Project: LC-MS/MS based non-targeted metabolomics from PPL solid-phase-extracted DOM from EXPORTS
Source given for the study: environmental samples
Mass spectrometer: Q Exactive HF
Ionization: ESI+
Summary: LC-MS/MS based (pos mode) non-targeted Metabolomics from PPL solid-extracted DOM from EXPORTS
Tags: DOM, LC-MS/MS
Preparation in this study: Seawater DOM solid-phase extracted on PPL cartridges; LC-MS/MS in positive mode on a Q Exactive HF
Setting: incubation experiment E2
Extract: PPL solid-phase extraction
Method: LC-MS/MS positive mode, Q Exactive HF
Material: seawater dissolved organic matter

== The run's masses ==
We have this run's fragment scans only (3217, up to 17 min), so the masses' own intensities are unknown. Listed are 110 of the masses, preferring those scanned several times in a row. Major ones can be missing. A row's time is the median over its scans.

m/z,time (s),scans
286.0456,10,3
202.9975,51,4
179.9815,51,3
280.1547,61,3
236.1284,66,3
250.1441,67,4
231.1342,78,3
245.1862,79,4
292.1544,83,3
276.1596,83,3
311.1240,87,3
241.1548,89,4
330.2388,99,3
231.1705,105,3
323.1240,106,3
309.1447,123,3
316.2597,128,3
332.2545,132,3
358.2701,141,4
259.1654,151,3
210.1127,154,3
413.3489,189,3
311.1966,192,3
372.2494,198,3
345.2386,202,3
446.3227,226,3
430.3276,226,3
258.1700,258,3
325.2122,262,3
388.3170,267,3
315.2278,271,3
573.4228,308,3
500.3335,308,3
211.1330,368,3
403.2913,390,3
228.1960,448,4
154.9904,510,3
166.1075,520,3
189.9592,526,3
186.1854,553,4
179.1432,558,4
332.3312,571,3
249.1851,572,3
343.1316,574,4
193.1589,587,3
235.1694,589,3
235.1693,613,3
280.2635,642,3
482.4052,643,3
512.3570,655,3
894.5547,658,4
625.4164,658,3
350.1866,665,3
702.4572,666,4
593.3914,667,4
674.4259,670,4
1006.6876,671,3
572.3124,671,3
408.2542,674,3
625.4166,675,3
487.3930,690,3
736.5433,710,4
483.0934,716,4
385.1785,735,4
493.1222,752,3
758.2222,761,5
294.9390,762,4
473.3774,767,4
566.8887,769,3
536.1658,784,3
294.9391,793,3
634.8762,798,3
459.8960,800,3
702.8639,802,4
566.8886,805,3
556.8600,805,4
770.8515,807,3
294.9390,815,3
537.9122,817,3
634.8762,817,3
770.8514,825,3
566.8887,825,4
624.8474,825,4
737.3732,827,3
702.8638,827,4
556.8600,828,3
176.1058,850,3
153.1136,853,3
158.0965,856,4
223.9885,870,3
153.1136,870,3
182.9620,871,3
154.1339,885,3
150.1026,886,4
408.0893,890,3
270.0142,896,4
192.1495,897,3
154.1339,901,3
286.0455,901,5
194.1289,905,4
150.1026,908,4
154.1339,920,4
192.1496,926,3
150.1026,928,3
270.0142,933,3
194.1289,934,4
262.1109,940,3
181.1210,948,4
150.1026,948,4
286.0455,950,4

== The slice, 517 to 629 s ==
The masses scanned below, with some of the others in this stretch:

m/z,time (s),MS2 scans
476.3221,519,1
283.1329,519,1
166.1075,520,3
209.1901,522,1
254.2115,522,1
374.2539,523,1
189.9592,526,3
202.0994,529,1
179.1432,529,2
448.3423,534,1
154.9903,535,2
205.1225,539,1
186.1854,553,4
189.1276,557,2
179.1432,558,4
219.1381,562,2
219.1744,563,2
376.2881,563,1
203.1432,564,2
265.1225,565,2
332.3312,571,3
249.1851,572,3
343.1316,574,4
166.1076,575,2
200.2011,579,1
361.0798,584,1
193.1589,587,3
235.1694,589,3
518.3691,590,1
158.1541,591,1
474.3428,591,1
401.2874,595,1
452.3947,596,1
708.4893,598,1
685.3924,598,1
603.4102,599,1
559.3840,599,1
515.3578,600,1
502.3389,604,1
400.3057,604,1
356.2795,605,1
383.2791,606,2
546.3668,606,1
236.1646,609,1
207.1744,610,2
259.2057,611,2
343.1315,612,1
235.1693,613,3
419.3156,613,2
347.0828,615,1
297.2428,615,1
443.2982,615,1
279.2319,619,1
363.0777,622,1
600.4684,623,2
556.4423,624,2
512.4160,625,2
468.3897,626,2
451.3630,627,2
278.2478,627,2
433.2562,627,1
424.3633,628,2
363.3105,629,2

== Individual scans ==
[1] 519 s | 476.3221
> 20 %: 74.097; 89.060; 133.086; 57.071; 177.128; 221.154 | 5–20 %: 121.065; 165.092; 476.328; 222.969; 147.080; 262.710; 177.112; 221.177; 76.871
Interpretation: Ion formula probably C24H46NO8+. This spectrum alone may not be enough to confirm it.
Annotated peaks: m/z 476.328 precursor | m/z 221.154 C14H21O2+ | m/z 177.128 C12H17O+ | m/z 177.112 C8H17O4+ | m/z 165.092 C10H13O2+ | m/z 133.086 C6H13O3+ | m/z 121.065 C8H9O+ | m/z 89.060 C4H9O2+ | m/z 57.071 C4H9+

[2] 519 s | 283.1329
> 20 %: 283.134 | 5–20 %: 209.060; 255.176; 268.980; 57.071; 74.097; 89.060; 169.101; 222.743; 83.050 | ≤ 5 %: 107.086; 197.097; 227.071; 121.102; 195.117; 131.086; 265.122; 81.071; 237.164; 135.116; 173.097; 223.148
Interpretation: Ion formula probably C18H19O3+.
Annotated peaks: m/z 283.134 precursor | m/z 227.071 C14H11O3+ loss of C4H8 | m/z 209.060 C14H9O2+ loss of C4H10O | m/z 197.097 C14H13O+ loss of C4H6O2 | m/z 195.117 C15H15+ loss of C3H4O3 | m/z 173.097 C12H13O+ loss of C6H6O2 | m/z 169.101 C13H13+ loss of C5H6O3 | m/z 135.116 C10H15+ loss of C8H4O3 | m/z 131.086 C10H11+ loss of C8H8O3 | m/z 121.102 C9H13+ loss of C9H6O3 | m/z 107.086 C8H11+ loss of C10H8O3 | m/z 83.050 C5H7O+ | m/z 81.071 C6H9+ | m/z 57.071 C4H9+
Ranked candidates for C18H18O3 [M+H]+: 2-(4-tert-butylbenzoyl)benzoic acid, CC(C)(C)c1ccc(C(=O)c2ccccc2C(=O)O)cc1 0.14 | 2-benzoyl-4-tert-butylbenzoic acid, CC(C)(C)c1ccc(C(=O)O)c(C(=O)c2ccccc2)c1 0.05 | not listed 0.81

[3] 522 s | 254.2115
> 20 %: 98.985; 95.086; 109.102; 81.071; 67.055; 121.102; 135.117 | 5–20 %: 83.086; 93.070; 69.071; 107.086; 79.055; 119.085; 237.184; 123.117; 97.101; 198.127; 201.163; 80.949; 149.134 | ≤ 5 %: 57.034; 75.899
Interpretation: Composition C15H28NO2+; not identified further.
Annotated peaks: m/z 135.117 C10H15+ loss of C5H13NO2 | m/z 123.117 C9H15+ loss of C6H13NO2 | m/z 121.102 C9H13+ loss of C6H15NO2 | m/z 119.085 C9H11+ | m/z 109.102 C8H13+ loss of C7H15NO2 | m/z 107.086 C8H11+ loss of C7H17NO2 | m/z 97.101 C7H13+ loss of C8H15NO2 | m/z 95.086 C7H11+ loss of C8H17NO2 | m/z 93.070 C7H9+ loss of C8H19NO2 | m/z 83.086 C6H11+ loss of C9H17NO2 | m/z 81.071 C6H9+ loss of C9H19NO2 | m/z 79.055 C6H7+ loss of C9H21NO2 | m/z 69.071 C5H9+ loss of C10H19NO2 | m/z 67.055 C5H7+ loss of C10H21NO2 | m/z 57.034 C3H5O+ loss of C12H23NO

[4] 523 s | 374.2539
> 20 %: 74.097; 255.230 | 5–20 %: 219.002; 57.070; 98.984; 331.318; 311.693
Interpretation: Ion formula probably C19H36NO6+. A better scan would help confirm this.
Annotated peaks: m/z 74.097 C4H12N+ | m/z 57.070 C4H9+

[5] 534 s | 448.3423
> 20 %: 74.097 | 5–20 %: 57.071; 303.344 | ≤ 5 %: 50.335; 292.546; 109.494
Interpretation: Ion formula probably C27H46NO4+. Class: Benzodioxoles.
Annotated peaks: m/z 74.097 C4H12N+ | m/z 57.071 C4H9+

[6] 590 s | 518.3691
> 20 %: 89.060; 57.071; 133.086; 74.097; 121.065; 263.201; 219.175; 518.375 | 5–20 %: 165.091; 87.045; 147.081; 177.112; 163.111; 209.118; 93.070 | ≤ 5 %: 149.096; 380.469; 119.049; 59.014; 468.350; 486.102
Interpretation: Ion formula probably C27H52NO8+. This spectrum alone may not be enough to confirm it.
Annotated peaks: m/z 518.375 precursor | m/z 263.201 C17H27O2+ | m/z 219.175 C15H23O+ | m/z 209.118 C12H17O3+ | m/z 165.091 C10H13O2+ | m/z 147.081 C10H11O+ | m/z 121.065 C8H9O+ | m/z 93.070 C7H9+ | m/z 87.045 C4H7O2+ | m/z 57.071 C4H9+

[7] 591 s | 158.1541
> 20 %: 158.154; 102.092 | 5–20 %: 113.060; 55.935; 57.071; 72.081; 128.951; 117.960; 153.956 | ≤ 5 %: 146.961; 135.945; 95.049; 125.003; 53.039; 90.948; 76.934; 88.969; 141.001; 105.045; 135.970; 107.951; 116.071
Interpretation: C9H20NO+; most likely C9H19NO as [M+H]+. No structure assigned.
Annotated peaks: m/z 158.154 precursor | m/z 102.092 C5H12NO+ loss of C4H8 | m/z 72.081 C4H10N+ loss of C5H10O | m/z 57.071 C4H9+ loss of C5H11NO | m/z 53.039 C4H5+
Ranked candidates for C9H19NO [M+H]+: 3-methyl-N-(2-methylpropyl)butanamide, CC(C)CNC(=O)CC(C)C 0.06 | N-(2-methylpropyl)pentanamide, CCCCC(=O)NCC(C)C 0.06 | N,N-dibutylformamide, CCCCN(C=O)CCCC 0.05 | not listed 0.83

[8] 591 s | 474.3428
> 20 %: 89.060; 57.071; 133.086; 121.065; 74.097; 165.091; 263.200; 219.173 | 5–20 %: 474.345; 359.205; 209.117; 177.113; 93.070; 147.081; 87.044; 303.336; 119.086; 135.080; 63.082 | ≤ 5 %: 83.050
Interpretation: Low-mass fragments fit 135.080 C9H11O+, 133.086 C6H13O3+, 121.065 C8H9O+, 119.086 C9H11+, 93.070 C7H9+, 89.060 C4H9O2+, 87.044 C4H7O2+, 74.097 C4H12N+. Commonly read as 133.086 (polyethylene glycol unit), 89.060 (polyethylene glycol unit), though other structures fit. No formula scored well. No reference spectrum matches.

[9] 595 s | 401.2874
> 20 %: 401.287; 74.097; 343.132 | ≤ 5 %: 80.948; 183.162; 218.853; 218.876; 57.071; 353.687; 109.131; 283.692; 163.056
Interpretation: Composition C20H42NaO6+; not identified further. This ion alone may not settle the call.

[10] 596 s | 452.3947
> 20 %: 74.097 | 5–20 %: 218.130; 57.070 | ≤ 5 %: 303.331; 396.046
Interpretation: Low-mass fragments fit 74.097 C4H12N+, 57.070 C4H9+. No formula scored well. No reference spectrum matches.

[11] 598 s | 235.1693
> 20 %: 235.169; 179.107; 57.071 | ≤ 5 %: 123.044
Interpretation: [M+H]+ of C15H22O2, probably 3,5-Ditert-butyl-4-hydroxybenzaldehyde, CC(C)(C)c1cc(C=O)cc(C(C)(C)C)c1O.
Annotated peaks: m/z 235.169 precursor | m/z 179.107 C11H15O2+ loss of C4H8 | m/z 123.044 C7H7O2+ loss of C8H16 | m/z 57.071 C4H9+ loss of C11H14O2
Ranked candidates for C15H22O2 [M+H]+: 3,5-Ditert-butyl-4-hydroxybenzaldehyde, CC(C)(C)c1cc(C=O)cc(C(C)(C)C)c1O 0.88 | 3,5-Di-tert-butylsalicylaldehyde, CC(C)(C)c1cc(C=O)c(O)c(C(C)(C)C)c1 0.06 | not listed 0.06

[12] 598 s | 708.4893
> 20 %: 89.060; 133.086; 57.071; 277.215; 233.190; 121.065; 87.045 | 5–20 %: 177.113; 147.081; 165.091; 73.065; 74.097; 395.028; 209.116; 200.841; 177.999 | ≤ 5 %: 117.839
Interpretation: [M+NH4]+ of C36H66O12, probably Octoxynol-11, CC(C)(C)CC(C)(C)c1ccc(OCCOCCOCCOCCOCCOCCOCCOCCOCCOCCOCCO)cc1. Class: Benzene and substituted derivatives.
Annotated peaks: m/z 233.190 C16H25O+ | m/z 177.999 C4H4NO7+ | m/z 177.113 C8H17O4+ | m/z 165.091 C10H13O2+ | m/z 147.081 C10H11O+ | m/z 133.086 C6H13O3+ | m/z 121.065 C8H9O+ | m/z 89.060 C4H9O2+ | m/z 87.045 C4H7O2+ | m/z 73.065 C4H9O+ | m/z 57.071 C4H9+
Ranked candidates for C36H66O12 [M+NH4]+: Octoxynol-11, CC(C)(C)CC(C)(C)c1ccc(OCCOCCOCCOCCOCCOCCOCCOCCOCCOCCOCCO)cc1 0.75 | CCCCCCCCc1ccc(OCCOCCOCCOCCOCCOCCOCCOCCOCCOCCOCCO)cc1 0.03 | not listed 0.22

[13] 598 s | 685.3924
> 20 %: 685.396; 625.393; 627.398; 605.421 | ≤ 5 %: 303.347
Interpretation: Composition C34H62KO11+; not identified further. This ion alone may not settle the call.

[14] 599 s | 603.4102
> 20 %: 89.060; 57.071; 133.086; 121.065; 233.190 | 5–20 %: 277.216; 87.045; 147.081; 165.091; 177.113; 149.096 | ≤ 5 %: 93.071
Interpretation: [M+H]+ of C32H58O10; best candidate, uncertain: Igepal CA, CC(C)(C)CC(C)(C)c1ccc(OCCOCCOCCOCCOCCOCCOCCOCCOCCO)cc1. Class: Benzene and substituted derivatives.
Annotated peaks: m/z 277.216 C18H29O2+ | m/z 233.190 C16H25O+ | m/z 177.113 C8H17O4+ | m/z 165.091 C10H13O2+ | m/z 149.096 C10H13O+ | m/z 147.081 C10H11O+ | m/z 133.086 C6H13O3+ | m/z 121.065 C8H9O+ | m/z 89.060 C4H9O2+ | m/z 87.045 C4H7O2+ | m/z 57.071 C4H9+
Ranked candidates for C32H58O10 [M+H]+: Igepal CA, CC(C)(C)CC(C)(C)c1ccc(OCCOCCOCCOCCOCCOCCOCCOCCOCCO)cc1 0.58 | not listed 0.42

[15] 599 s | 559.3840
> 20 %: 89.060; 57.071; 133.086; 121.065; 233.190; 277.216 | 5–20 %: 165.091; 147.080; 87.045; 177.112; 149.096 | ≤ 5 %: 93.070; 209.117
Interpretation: [M+H]+ of C30H54O9, probably Anapoe-X-114, CC(C)(C)CC(C)(C)c1ccc(OCCOCCOCCOCCOCCOCCOCCOCCO)cc1. Class: Benzene and substituted derivatives.
Annotated peaks: m/z 277.216 C18H29O2+ | m/z 233.190 C16H25O+ | m/z 177.112 C8H17O4+ | m/z 165.091 C10H13O2+ | m/z 149.096 C10H13O+ | m/z 147.080 C10H11O+ | m/z 133.086 C6H13O3+ | m/z 121.065 C8H9O+ | m/z 93.070 C7H9+ | m/z 89.060 C4H9O2+ | m/z 87.045 C4H7O2+ | m/z 57.071 C4H9+
Ranked candidates for C30H54O9 [M+H]+: Anapoe-X-114, CC(C)(C)CC(C)(C)c1ccc(OCCOCCOCCOCCOCCOCCOCCOCCO)cc1 0.70 | not listed 0.30

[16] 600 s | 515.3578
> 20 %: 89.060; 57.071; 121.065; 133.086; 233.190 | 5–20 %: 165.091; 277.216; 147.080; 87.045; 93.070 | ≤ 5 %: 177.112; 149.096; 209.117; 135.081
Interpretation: [M+H]+ of C28H50O8, probably CC(C)(C)CC(C)(C)c1ccc(OCCOCCOCCOCCOCCOCCOCCO)cc1. Class: Benzene and substituted derivatives.
Annotated peaks: m/z 277.216 C18H29O2+ | m/z 233.190 C16H25O+ | m/z 165.091 C10H13O2+ | m/z 149.096 C10H13O+ | m/z 147.080 C10H11O+ | m/z 121.065 C8H9O+ | m/z 93.070 C7H9+ | m/z 87.045 C4H7O2+ | m/z 57.071 C4H9+
Ranked candidates for C28H50O8 [M+H]+: CC(C)(C)CC(C)(C)c1ccc(OCCOCCOCCOCCOCCOCCOCCO)cc1 0.72 | not listed 0.28

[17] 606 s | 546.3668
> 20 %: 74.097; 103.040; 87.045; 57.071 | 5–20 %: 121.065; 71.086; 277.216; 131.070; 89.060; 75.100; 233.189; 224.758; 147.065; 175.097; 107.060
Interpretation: Low-mass fragments fit 131.070 C6H11O3+, 121.065 C8H9O+, 103.040 C4H7O3+, 89.060 C4H9O2+, 87.045 C4H7O2+, 74.097 C4H12N+, 71.086 C5H11+. No formula scored well. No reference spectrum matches.

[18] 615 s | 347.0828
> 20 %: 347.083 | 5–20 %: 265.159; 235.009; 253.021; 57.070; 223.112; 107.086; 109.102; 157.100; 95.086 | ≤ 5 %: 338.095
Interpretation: Low-mass fragments fit 109.102 C8H13+, 107.086 C8H11+, 95.086 C7H11+, 57.070 C4H9+. No formula scored well. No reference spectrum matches.

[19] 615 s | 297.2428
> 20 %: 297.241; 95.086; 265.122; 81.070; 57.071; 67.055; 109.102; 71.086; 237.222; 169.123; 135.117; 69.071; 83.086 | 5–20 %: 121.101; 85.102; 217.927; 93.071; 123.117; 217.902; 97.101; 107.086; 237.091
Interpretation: Losses from the precursor: C2H4O2 to 237.222. Low-mass fragments fit 169.123 C10H17O2+, 135.117 C10H15+, 123.117 C9H15+, 121.101 C9H13+, 109.102 C8H13+, 107.086 C8H11+, 97.101 C7H13+, 95.086 C7H11+, 93.071 C7H9+, 85.102 C6H13+, 83.086 C6H11+, 81.070 C6H9+, 71.086 C5H11+, 67.055 C5H7+. No formula scored well. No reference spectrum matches.

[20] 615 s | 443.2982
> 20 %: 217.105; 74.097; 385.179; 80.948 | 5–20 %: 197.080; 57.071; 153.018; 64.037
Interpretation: Composition C22H44NaO7+; not identified further. A better scan would help confirm this.

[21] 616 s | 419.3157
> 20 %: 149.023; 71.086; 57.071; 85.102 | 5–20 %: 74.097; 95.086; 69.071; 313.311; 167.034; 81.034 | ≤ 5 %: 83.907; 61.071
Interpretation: C26H43O4+; most likely C26H42O4 as [M+H]+. No structure assigned. Class: Benzene and substituted derivatives.
Annotated peaks: m/z 167.034 C8H7O4+ | m/z 149.023 C8H5O3+ | m/z 95.086 C7H11+ | m/z 85.102 C6H13+ | m/z 81.034 C5H5O+ | m/z 71.086 C5H11+ | m/z 69.071 C5H9+ | m/z 57.071 C4H9+

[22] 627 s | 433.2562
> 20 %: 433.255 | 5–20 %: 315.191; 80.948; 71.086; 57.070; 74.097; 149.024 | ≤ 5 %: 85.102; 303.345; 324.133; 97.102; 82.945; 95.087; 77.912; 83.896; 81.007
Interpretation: Composition C23H38NaO6+; not identified further. This ion alone may not settle the call.

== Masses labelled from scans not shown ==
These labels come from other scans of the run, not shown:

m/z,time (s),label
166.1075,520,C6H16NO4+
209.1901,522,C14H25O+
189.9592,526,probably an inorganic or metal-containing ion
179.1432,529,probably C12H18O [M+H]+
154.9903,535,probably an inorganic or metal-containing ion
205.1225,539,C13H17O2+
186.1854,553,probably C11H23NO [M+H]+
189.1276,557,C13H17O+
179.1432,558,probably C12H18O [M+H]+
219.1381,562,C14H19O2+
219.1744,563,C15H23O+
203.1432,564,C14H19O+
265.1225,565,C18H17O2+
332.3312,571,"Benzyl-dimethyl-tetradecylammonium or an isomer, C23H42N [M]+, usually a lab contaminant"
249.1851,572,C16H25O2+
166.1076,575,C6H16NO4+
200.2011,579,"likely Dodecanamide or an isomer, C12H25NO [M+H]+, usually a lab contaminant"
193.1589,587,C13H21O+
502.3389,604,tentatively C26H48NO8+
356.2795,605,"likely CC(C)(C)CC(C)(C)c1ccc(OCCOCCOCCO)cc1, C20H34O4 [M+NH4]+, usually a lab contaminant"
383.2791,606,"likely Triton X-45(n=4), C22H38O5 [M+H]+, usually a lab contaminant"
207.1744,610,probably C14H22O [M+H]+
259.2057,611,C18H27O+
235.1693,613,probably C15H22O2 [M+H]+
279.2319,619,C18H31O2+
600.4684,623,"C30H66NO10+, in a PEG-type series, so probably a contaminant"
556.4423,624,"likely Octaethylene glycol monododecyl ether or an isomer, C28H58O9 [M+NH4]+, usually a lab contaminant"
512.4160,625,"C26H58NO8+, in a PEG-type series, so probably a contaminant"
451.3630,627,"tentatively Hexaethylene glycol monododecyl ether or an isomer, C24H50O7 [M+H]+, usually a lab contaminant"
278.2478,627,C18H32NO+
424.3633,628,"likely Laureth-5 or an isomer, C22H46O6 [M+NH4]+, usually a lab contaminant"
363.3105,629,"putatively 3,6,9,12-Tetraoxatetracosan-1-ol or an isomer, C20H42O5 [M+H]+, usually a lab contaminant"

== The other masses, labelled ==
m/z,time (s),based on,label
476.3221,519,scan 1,tentatively C24H46NO8+
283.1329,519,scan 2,tentatively C18H19O3+
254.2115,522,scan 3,C15H28NO2+
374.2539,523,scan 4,tentatively C19H36NO6+
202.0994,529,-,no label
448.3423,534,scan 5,tentatively C27H46NO4+
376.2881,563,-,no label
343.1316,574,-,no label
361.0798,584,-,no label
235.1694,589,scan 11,"likely 3,5-Ditert-butyl-4-hydroxybenzaldehyde, C15H22O2 [M+H]+, usually a lab contaminant"
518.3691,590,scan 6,tentatively C27H52NO8+
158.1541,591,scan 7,probably C9H19NO [M+H]+
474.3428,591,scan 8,no label
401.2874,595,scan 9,probably C20H42NaO6+
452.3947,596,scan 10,no label
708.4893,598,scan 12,"likely Octoxynol-11, C36H66O12 [M+NH4]+, usually a lab contaminant"
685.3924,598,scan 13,probably C34H62KO11+
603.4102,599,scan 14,"tentatively Igepal CA, C32H58O10 [M+H]+, usually a lab contaminant"
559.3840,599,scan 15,"likely Anapoe-X-114, C30H54O9 [M+H]+, usually a lab contaminant"
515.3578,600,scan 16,"likely CC(C)(C)CC(C)(C)c1ccc(OCCOCCOCCOCCOCCOCCOCCO)cc1, C28H50O8 [M+H]+, usually a lab contaminant"
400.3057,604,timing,"probably [M+NH4]+ of the molecule that gives 383.2791 (likely Triton X-45(n=4)), usually a lab contaminant"
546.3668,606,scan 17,no label
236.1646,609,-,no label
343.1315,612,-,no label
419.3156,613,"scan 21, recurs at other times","probably C26H42O4 [M+H]+ (perhaps background, or a peak's tail)"
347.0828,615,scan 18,no label
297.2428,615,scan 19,no label
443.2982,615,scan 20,probably C22H44NaO7+
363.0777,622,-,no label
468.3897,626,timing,"probably [M+NH4]+ of the molecule that gives 451.3630 (tentatively Hexaethylene glycol monododecyl ether or an isomer), usually a lab contaminant"
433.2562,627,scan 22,probably C23H38NaO6+

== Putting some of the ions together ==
- At 606 s, 2 masses probably come from one molecule, likely Triton X-45(n=4) (C22H38O5), usually a lab contaminant: 383.2791 [M+H]+ and 400.3057 [M+NH4]+.
- At 627 s, 2 masses probably come from one molecule, tentatively Hexaethylene glycol monododecyl ether or an isomer (C24H50O7), usually a lab contaminant: 451.3630 [M+H]+ and 468.3897 [M+NH4]+.